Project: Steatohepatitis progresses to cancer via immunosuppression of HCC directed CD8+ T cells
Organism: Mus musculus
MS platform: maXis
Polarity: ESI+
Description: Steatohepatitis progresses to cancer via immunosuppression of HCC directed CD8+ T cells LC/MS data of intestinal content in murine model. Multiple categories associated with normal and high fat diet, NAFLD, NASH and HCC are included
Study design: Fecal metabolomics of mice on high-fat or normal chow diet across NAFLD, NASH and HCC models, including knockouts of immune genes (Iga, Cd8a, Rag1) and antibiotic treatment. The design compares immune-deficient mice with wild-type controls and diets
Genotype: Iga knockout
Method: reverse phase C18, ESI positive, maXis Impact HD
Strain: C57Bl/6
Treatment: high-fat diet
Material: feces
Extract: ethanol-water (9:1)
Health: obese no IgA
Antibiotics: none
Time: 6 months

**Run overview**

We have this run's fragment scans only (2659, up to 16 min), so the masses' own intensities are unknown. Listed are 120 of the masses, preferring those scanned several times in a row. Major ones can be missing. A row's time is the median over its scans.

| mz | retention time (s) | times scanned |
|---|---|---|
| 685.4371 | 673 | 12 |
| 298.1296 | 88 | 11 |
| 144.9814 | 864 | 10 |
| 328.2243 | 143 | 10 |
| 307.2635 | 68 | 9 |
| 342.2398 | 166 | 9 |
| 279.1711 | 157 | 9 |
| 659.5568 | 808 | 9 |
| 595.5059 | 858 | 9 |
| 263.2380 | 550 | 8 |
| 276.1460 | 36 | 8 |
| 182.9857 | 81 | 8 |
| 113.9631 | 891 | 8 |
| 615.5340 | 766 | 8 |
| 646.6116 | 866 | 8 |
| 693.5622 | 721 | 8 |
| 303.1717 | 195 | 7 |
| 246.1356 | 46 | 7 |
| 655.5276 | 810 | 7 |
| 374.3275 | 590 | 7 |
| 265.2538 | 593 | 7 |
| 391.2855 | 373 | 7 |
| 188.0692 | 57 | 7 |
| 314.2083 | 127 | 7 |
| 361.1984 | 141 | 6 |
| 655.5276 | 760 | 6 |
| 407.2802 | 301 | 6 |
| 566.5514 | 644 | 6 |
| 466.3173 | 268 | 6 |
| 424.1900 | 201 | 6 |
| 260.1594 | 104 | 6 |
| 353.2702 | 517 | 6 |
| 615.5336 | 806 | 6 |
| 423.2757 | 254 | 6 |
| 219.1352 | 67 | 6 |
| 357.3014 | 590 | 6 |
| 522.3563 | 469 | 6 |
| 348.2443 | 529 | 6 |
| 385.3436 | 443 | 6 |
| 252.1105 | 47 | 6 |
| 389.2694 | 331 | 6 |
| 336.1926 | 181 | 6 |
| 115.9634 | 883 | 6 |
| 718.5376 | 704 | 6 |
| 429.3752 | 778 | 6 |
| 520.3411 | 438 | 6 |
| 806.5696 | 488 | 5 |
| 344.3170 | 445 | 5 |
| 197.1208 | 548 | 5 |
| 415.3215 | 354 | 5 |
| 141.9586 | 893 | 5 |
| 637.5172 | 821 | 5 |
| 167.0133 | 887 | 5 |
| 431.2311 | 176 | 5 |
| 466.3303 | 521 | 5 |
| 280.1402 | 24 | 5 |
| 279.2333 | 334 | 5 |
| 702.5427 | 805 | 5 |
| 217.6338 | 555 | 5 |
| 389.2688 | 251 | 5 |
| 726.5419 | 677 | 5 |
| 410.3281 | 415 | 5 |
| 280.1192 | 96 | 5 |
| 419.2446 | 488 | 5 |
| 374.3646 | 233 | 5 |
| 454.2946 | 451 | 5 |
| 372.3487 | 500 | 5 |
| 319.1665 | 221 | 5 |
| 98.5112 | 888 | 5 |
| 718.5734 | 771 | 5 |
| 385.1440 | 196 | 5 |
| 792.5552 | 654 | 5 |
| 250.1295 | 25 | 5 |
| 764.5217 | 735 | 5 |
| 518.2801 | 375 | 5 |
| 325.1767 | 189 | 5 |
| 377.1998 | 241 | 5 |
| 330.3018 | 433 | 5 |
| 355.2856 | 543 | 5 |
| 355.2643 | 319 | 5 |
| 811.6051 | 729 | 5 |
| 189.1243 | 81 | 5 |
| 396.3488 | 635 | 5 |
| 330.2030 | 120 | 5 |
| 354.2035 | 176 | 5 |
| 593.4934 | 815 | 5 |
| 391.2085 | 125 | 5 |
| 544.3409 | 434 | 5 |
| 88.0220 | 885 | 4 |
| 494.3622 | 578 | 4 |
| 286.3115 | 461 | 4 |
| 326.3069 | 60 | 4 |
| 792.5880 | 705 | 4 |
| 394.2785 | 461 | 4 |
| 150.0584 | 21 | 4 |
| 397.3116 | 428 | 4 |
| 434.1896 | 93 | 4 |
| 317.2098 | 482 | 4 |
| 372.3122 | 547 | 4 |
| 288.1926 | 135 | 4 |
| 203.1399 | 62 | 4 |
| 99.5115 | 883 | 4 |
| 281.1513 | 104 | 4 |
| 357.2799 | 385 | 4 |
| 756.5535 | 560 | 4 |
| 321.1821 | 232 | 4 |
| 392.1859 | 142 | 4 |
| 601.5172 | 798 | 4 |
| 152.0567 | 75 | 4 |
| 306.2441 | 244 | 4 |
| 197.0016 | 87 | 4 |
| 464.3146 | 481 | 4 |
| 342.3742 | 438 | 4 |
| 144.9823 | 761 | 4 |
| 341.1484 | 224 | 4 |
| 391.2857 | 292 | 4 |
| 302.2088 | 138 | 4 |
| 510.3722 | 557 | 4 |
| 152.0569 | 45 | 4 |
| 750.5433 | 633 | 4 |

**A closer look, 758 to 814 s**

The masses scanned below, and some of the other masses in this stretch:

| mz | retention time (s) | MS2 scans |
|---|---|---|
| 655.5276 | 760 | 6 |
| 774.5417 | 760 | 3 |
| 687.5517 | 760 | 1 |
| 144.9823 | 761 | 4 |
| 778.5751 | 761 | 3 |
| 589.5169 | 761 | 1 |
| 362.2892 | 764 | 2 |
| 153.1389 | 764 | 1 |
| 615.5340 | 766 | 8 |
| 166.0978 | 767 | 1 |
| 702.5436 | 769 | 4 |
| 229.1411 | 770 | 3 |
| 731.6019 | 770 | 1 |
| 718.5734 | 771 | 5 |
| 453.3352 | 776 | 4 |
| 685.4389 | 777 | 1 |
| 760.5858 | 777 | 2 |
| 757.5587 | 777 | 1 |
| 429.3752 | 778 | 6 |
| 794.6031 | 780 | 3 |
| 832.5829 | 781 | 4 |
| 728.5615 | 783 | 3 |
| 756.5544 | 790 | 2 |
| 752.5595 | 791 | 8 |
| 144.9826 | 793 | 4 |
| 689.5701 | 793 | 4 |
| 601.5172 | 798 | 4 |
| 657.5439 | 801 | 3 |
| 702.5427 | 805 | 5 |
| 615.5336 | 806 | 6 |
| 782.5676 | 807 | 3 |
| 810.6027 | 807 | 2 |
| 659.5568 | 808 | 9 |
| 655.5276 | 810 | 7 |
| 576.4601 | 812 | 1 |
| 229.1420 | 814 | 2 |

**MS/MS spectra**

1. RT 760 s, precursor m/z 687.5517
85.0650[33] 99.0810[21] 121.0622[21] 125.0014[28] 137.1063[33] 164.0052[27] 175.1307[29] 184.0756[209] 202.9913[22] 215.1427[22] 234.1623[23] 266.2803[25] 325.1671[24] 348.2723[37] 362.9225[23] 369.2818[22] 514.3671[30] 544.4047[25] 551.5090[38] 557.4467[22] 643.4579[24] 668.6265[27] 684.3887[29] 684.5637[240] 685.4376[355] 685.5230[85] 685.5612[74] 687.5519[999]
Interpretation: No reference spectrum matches. No formula scored well. Small ions: 99.0810 C6H11O+, 85.0650 C5H9O+.

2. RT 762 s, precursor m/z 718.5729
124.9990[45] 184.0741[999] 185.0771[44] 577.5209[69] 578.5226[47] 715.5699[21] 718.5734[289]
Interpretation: ether phosphatidylcholine; PC O-32:1; C40H80NO7P; [M+H]+.
Annotated peaks: m/z 124.9990 C2H6O4P+; m/z 184.0741 C5H15NO4P+; m/z 577.5209 C37H69O4+; m/z 718.5734 C40H81NO7P+ precursor

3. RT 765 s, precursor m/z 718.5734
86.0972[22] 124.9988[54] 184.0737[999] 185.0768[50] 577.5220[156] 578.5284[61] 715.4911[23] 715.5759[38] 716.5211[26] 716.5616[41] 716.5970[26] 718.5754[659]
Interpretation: Level 3: PC O-32:1 | C40H80NO7P | [M+H]+. Only the total of carbons and double bonds is known.
Annotated peaks: m/z 124.9988 C2H6O4P+; m/z 184.0737 C5H15NO4P+; m/z 578.5284 C33H73NO4P+ (loss of C7H8O3); m/z 718.5754 C40H81NO7P+ precursor

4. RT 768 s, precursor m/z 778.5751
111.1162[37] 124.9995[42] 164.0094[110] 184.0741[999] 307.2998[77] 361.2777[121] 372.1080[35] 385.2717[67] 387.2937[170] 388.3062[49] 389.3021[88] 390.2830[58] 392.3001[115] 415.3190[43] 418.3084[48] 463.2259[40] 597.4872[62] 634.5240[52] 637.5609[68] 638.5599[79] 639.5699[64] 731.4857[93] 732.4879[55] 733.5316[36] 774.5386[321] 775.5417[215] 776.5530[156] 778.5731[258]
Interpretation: Best ion formula, uncertain: C45H81NO7P+. Estimated probability 0.75. Likely class: Glycerophospholipids.
Annotated peaks: m/z 124.9995 C2H6O4P+; m/z 184.0741 C5H15NO4P+; m/z 307.2998 C21H39O+; m/z 361.2777 C26H35N+•; m/z 387.2937 C28H37N+•; m/z 415.3190 C27H43O3+; m/z 639.5699 C43H75O3+ (loss of C2H6NO4P); m/z 778.5731 C45H81NO7P+ precursor

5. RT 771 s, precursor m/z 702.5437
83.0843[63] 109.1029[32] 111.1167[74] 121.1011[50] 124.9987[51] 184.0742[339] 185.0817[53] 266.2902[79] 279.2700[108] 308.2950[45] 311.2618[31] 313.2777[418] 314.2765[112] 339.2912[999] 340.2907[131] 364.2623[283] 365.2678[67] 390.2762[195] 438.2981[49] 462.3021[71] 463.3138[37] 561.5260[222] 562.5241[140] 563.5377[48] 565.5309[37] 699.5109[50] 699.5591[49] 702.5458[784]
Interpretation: Composition C39H77NO7P+; not identified further. Estimated probability 0.98. Likely class: Glycerophospholipids.
Annotated peaks: m/z 111.1167 C8H15+; m/z 121.1011 C9H13+; m/z 184.0742 C5H15NO4P+; m/z 185.0817 C9H13O4+; m/z 308.2950 C20H38NO+; m/z 313.2777 C22H35N+•; m/z 339.2912 C24H37N+•; m/z 390.2762 C20H41NO4P+; m/z 438.2981 C21H45NO6P+; m/z 561.5260 C37H69O3+ (loss of C2H8NO4P); m/z 563.5377 C37H71O3+ (loss of C2H6NO4P); m/z 702.5458 C39H77NO7P+ precursor

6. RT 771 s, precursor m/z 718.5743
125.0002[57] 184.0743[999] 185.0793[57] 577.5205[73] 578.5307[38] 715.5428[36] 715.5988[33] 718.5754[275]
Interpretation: [M+H]+ of PC O-32:1, C40H80NO7P (rule-based lipid annotation).
Annotated peaks: m/z 125.0002 C2H6O4P+; m/z 577.5205 C37H69O4+; m/z 718.5754 C40H81NO7P+ precursor

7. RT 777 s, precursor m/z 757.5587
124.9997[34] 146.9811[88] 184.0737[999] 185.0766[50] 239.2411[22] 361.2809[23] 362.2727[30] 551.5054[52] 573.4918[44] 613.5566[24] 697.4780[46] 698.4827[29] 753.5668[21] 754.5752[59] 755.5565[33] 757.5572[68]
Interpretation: Likely the lipid PC 34:3 (C42H78NO8P, [M+H]+). The selected precursor is its M+1 isotope peak. Estimated probability 0.77.

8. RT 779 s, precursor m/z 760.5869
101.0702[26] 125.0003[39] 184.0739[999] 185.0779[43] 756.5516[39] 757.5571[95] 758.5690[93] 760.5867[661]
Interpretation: PC 34:1, C42H82NO8P, [M+H]+; phosphatidylcholine by its class-specific fragments. Only the total of carbons and double bonds is known.
Annotated peaks: m/z 184.0739 C5H15NO4P+; m/z 760.5867 C42H83NO8P+ precursor

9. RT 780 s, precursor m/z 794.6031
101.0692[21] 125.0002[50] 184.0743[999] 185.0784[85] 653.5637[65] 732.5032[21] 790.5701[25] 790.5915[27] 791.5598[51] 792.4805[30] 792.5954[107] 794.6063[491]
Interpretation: [M+H]+ of PC O-38:5, C46H84NO7P (rule-based lipid annotation).
Annotated peaks: m/z 125.0002 C2H6O4P+; m/z 653.5637 C40H78O4P+ (loss of C6H7NO3); m/z 794.6063 C46H85NO7P+ precursor

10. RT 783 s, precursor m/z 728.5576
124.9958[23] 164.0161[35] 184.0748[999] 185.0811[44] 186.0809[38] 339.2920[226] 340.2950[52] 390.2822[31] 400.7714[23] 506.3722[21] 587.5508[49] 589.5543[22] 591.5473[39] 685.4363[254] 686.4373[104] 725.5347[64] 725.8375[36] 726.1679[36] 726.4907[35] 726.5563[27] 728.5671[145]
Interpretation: Composition C41H79NO7P+; not identified further. Estimated probability 0.98. Likely class: Glycerophospholipids.
Annotated peaks: m/z 184.0748 C12H10NO+; m/z 339.2920 C24H37N+•; m/z 587.5508 C36H76O3P+ (loss of C5H3NO4); m/z 728.5671 C41H79NO7P+ precursor

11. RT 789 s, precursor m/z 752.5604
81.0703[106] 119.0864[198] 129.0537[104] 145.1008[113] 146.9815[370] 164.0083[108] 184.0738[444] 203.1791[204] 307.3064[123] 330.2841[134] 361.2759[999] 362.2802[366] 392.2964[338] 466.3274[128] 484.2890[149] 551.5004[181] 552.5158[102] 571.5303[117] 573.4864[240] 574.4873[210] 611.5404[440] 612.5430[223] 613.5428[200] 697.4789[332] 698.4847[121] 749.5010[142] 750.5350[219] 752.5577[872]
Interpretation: Composition C43H79NO7P+; not identified further. Estimated probability 0.99. Likely class: Glycerophospholipids.
Annotated peaks: m/z 81.0703 C6H9+; m/z 119.0864 C9H11+; m/z 129.0537 C6H9O3+; m/z 145.1008 C11H13+; m/z 184.0738 C5H15NO4P+; m/z 203.1791 C15H23+; m/z 361.2759 C26H35N+•; m/z 392.2964 C27H38NO+; m/z 466.3274 C23H49NO6P+; m/z 551.5004 C35H67O4+; m/z 552.5158 C38H66NO+; m/z 573.4864 C37H65O4+ (loss of C6H14NO3P); m/z 611.5404 C41H71O3+ (loss of C2H8NO4P); m/z 752.5577 C43H79NO7P+ precursor

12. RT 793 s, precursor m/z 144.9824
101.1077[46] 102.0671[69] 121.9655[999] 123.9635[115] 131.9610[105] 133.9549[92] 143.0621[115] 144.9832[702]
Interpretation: Reads as inorganic or metal-containing ion. Estimated probability 0.80.

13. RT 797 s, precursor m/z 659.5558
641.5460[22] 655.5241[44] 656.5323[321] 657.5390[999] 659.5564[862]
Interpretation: Reads as inorganic or metal-containing ion. A better scan would help confirm this. Estimated probability 0.73.

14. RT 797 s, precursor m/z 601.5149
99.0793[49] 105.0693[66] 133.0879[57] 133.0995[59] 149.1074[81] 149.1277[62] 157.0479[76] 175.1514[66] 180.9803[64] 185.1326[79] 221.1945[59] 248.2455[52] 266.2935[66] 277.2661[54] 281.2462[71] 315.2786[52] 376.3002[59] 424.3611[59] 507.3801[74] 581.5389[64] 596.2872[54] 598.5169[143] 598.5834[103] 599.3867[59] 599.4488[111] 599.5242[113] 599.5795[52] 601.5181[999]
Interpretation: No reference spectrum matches. No formula scored well. Small ions: 149.1277 C6H17N2O2+, 149.1074 C9H13N2+, 105.0693 C8H9+.

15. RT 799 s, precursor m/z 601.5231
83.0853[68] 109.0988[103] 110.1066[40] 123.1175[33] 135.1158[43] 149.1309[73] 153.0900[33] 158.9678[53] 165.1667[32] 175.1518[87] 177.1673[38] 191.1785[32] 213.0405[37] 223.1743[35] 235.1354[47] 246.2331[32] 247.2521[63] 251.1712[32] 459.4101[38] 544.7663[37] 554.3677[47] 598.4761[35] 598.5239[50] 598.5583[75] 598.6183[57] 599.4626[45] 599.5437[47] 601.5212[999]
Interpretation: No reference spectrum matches. No formula scored well. Small ions: 123.1175 C9H15+, 83.0853 C6H11+.

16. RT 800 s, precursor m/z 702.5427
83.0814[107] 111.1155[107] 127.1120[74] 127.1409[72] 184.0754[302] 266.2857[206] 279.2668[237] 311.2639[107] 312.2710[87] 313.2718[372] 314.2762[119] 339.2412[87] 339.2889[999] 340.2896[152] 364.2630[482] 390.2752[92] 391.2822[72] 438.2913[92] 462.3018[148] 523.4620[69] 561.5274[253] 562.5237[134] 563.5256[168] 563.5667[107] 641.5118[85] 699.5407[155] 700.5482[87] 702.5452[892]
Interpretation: Composition C39H77NO7P+; not identified further. Estimated probability 0.98. Likely class: Glycerophospholipids.
Annotated peaks: m/z 127.1120 C8H15O+; m/z 184.0754 C12H10NO+; m/z 279.2668 C19H35O+; m/z 339.2889 C21H39O3+; m/z 364.2630 C25H34NO+; m/z 390.2752 C20H41NO4P+; m/z 702.5452 C39H77NO7P+ precursor

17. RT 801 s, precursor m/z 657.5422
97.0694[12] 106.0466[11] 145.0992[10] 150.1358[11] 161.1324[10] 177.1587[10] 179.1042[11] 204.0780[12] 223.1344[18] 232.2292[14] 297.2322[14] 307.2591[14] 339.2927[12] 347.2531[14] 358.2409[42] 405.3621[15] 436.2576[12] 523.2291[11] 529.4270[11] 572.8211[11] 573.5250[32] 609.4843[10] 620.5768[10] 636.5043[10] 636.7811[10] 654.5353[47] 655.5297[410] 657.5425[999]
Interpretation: Best ion formula, uncertain: C40H74NaO5+. A better scan would help confirm this.

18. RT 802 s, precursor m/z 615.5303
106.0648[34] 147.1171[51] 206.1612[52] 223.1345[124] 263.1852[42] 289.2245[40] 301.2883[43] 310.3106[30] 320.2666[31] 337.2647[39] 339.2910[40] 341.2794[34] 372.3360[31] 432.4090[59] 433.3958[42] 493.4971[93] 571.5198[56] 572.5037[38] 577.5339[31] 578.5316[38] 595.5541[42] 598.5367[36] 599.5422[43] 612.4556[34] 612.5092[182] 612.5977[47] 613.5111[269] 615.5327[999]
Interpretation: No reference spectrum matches. No formula scored well. Small ions: 147.1171 C11H15+, 106.0648 C7H8N+.

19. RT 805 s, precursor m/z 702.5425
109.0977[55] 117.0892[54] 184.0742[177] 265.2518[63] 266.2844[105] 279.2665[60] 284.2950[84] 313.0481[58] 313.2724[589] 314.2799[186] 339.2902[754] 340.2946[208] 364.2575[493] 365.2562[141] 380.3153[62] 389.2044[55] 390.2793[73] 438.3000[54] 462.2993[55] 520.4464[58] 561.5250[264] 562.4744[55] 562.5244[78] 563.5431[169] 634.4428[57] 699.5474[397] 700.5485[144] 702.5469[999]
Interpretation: Best ion formula, uncertain: C39H77NO7P+. Estimated probability 0.75. Likely class: Glycerophospholipids.
Annotated peaks: m/z 184.0742 C5H15NO4P+; m/z 265.2518 C18H33O+; m/z 266.2844 C18H36N+; m/z 284.2950 C18H38NO+; m/z 313.2724 C19H37O3+; m/z 339.2902 C21H39O3+; m/z 365.2562 C21H35NO4+•; m/z 380.3153 C23H42NO3+; m/z 462.2993 C23H45NO6P+; m/z 520.4464 C29H63NO4P+ (loss of C10H14O3); m/z 561.5250 C37H69O3+ (loss of C2H8NO4P); m/z 702.5469 C39H77NO7P+ precursor

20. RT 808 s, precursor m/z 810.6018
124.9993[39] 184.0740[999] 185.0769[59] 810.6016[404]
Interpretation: Likely formula C46H84NO8P ([M+H]+, ion C46H85NO8P+). Estimated probability 0.97. Likely class: Glycerophospholipids.
Annotated peaks: m/z 184.0740 C5H15NO4P+

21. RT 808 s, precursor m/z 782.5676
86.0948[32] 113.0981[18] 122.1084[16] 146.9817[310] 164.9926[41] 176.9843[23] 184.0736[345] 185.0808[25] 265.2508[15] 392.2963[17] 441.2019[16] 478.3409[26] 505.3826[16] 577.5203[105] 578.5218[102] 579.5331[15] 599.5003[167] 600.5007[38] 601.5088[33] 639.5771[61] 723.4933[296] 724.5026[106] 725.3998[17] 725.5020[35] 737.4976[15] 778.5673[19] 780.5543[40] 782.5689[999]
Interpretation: Composition C42H82NNaO8P+; not identified further. Estimated probability 1.00. Likely class: Glycerophospholipids.
Annotated peaks: m/z 146.9817 C2H5NaO4P+; m/z 164.9926 C2H7NaO5P+; m/z 185.0808 C9H13O4+; m/z 265.2508 C16H34NaO+; m/z 392.2963 C27H38NO+; m/z 441.2019 C20H35NaO7P+; m/z 478.3409 C26H50NNaO3P+; m/z 577.5203 C37H69O4+; m/z 723.4933 C39H73NaO8P+ (loss of C3H9N); m/z 782.5689 C42H82NNaO8P+ precursor

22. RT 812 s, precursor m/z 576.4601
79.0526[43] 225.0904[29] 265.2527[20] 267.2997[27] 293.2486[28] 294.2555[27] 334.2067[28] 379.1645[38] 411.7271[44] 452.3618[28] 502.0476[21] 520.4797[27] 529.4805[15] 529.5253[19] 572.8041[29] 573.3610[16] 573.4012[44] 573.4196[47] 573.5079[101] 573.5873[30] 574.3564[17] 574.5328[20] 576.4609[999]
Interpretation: Composition C33H63NNaO5+; not identified further. Another ion of the same compound would help confirm this.

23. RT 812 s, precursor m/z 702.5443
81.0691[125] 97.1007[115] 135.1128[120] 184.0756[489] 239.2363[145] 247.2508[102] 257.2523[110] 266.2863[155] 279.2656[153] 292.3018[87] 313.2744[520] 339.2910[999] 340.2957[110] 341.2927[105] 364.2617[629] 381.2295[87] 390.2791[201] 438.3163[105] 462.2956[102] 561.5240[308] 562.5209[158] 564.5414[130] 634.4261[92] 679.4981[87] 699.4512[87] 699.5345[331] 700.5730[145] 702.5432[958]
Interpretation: Composition C39H77NO7P+; not identified further. Estimated probability 0.99. Likely class: Glycerophospholipids.
Annotated peaks: m/z 81.0691 C6H9+; m/z 97.1007 C7H13+; m/z 184.0756 C12H10NO+; m/z 239.2363 C16H31O+; m/z 313.2744 C19H37O3+; m/z 339.2910 C24H37N+•; m/z 462.2956 C23H45NO6P+; m/z 561.5240 C37H69O3+ (loss of C2H8NO4P); m/z 562.5209 C36H68NO3+ (loss of C3H9O4P); m/z 702.5432 C39H77NO7P+ precursor

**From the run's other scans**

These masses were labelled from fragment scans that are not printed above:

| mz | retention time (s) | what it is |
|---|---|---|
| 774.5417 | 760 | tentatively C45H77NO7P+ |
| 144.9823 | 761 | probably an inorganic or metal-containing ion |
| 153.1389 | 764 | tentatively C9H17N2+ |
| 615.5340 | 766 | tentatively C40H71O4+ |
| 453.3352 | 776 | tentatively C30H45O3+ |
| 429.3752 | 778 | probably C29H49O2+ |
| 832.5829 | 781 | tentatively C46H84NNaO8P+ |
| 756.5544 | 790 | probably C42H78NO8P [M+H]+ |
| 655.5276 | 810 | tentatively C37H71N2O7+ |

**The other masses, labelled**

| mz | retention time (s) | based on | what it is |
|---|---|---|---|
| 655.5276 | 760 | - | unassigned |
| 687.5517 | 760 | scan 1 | unassigned |
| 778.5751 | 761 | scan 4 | tentatively C45H81NO7P+ |
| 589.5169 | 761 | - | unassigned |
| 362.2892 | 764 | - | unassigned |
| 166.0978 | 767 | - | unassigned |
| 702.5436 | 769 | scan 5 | C39H77NO7P+ |
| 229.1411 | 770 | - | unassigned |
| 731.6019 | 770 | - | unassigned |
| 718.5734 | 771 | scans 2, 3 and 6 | PC O-32:1, C40H80NO7P [M+H]+ |
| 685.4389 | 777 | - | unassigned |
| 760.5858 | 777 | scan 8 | PC 34:1, C42H82NO8P [M+H]+ |
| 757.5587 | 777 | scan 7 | perhaps an isotope peak of C42H79NO8P+ |
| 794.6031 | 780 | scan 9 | PC O-38:5, C46H84NO7P [M+H]+ |
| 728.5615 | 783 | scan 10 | C41H79NO7P+ |
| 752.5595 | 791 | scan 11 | C43H79NO7P+ |
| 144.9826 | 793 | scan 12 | probably an inorganic or metal-containing ion |
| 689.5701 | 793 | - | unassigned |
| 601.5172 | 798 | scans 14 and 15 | unassigned |
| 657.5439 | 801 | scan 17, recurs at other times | tentatively C40H74NaO5+ (perhaps background, or a peak's tail) |
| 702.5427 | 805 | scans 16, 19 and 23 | C39H77NO7P+ |
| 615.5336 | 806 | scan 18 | unassigned |
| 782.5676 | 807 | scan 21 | C42H82NNaO8P+ |
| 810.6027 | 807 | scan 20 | probably C46H84NO8P [M+H]+ |
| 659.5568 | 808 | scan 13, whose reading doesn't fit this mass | unassigned |
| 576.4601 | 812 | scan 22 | probably C33H63NNaO5+ |
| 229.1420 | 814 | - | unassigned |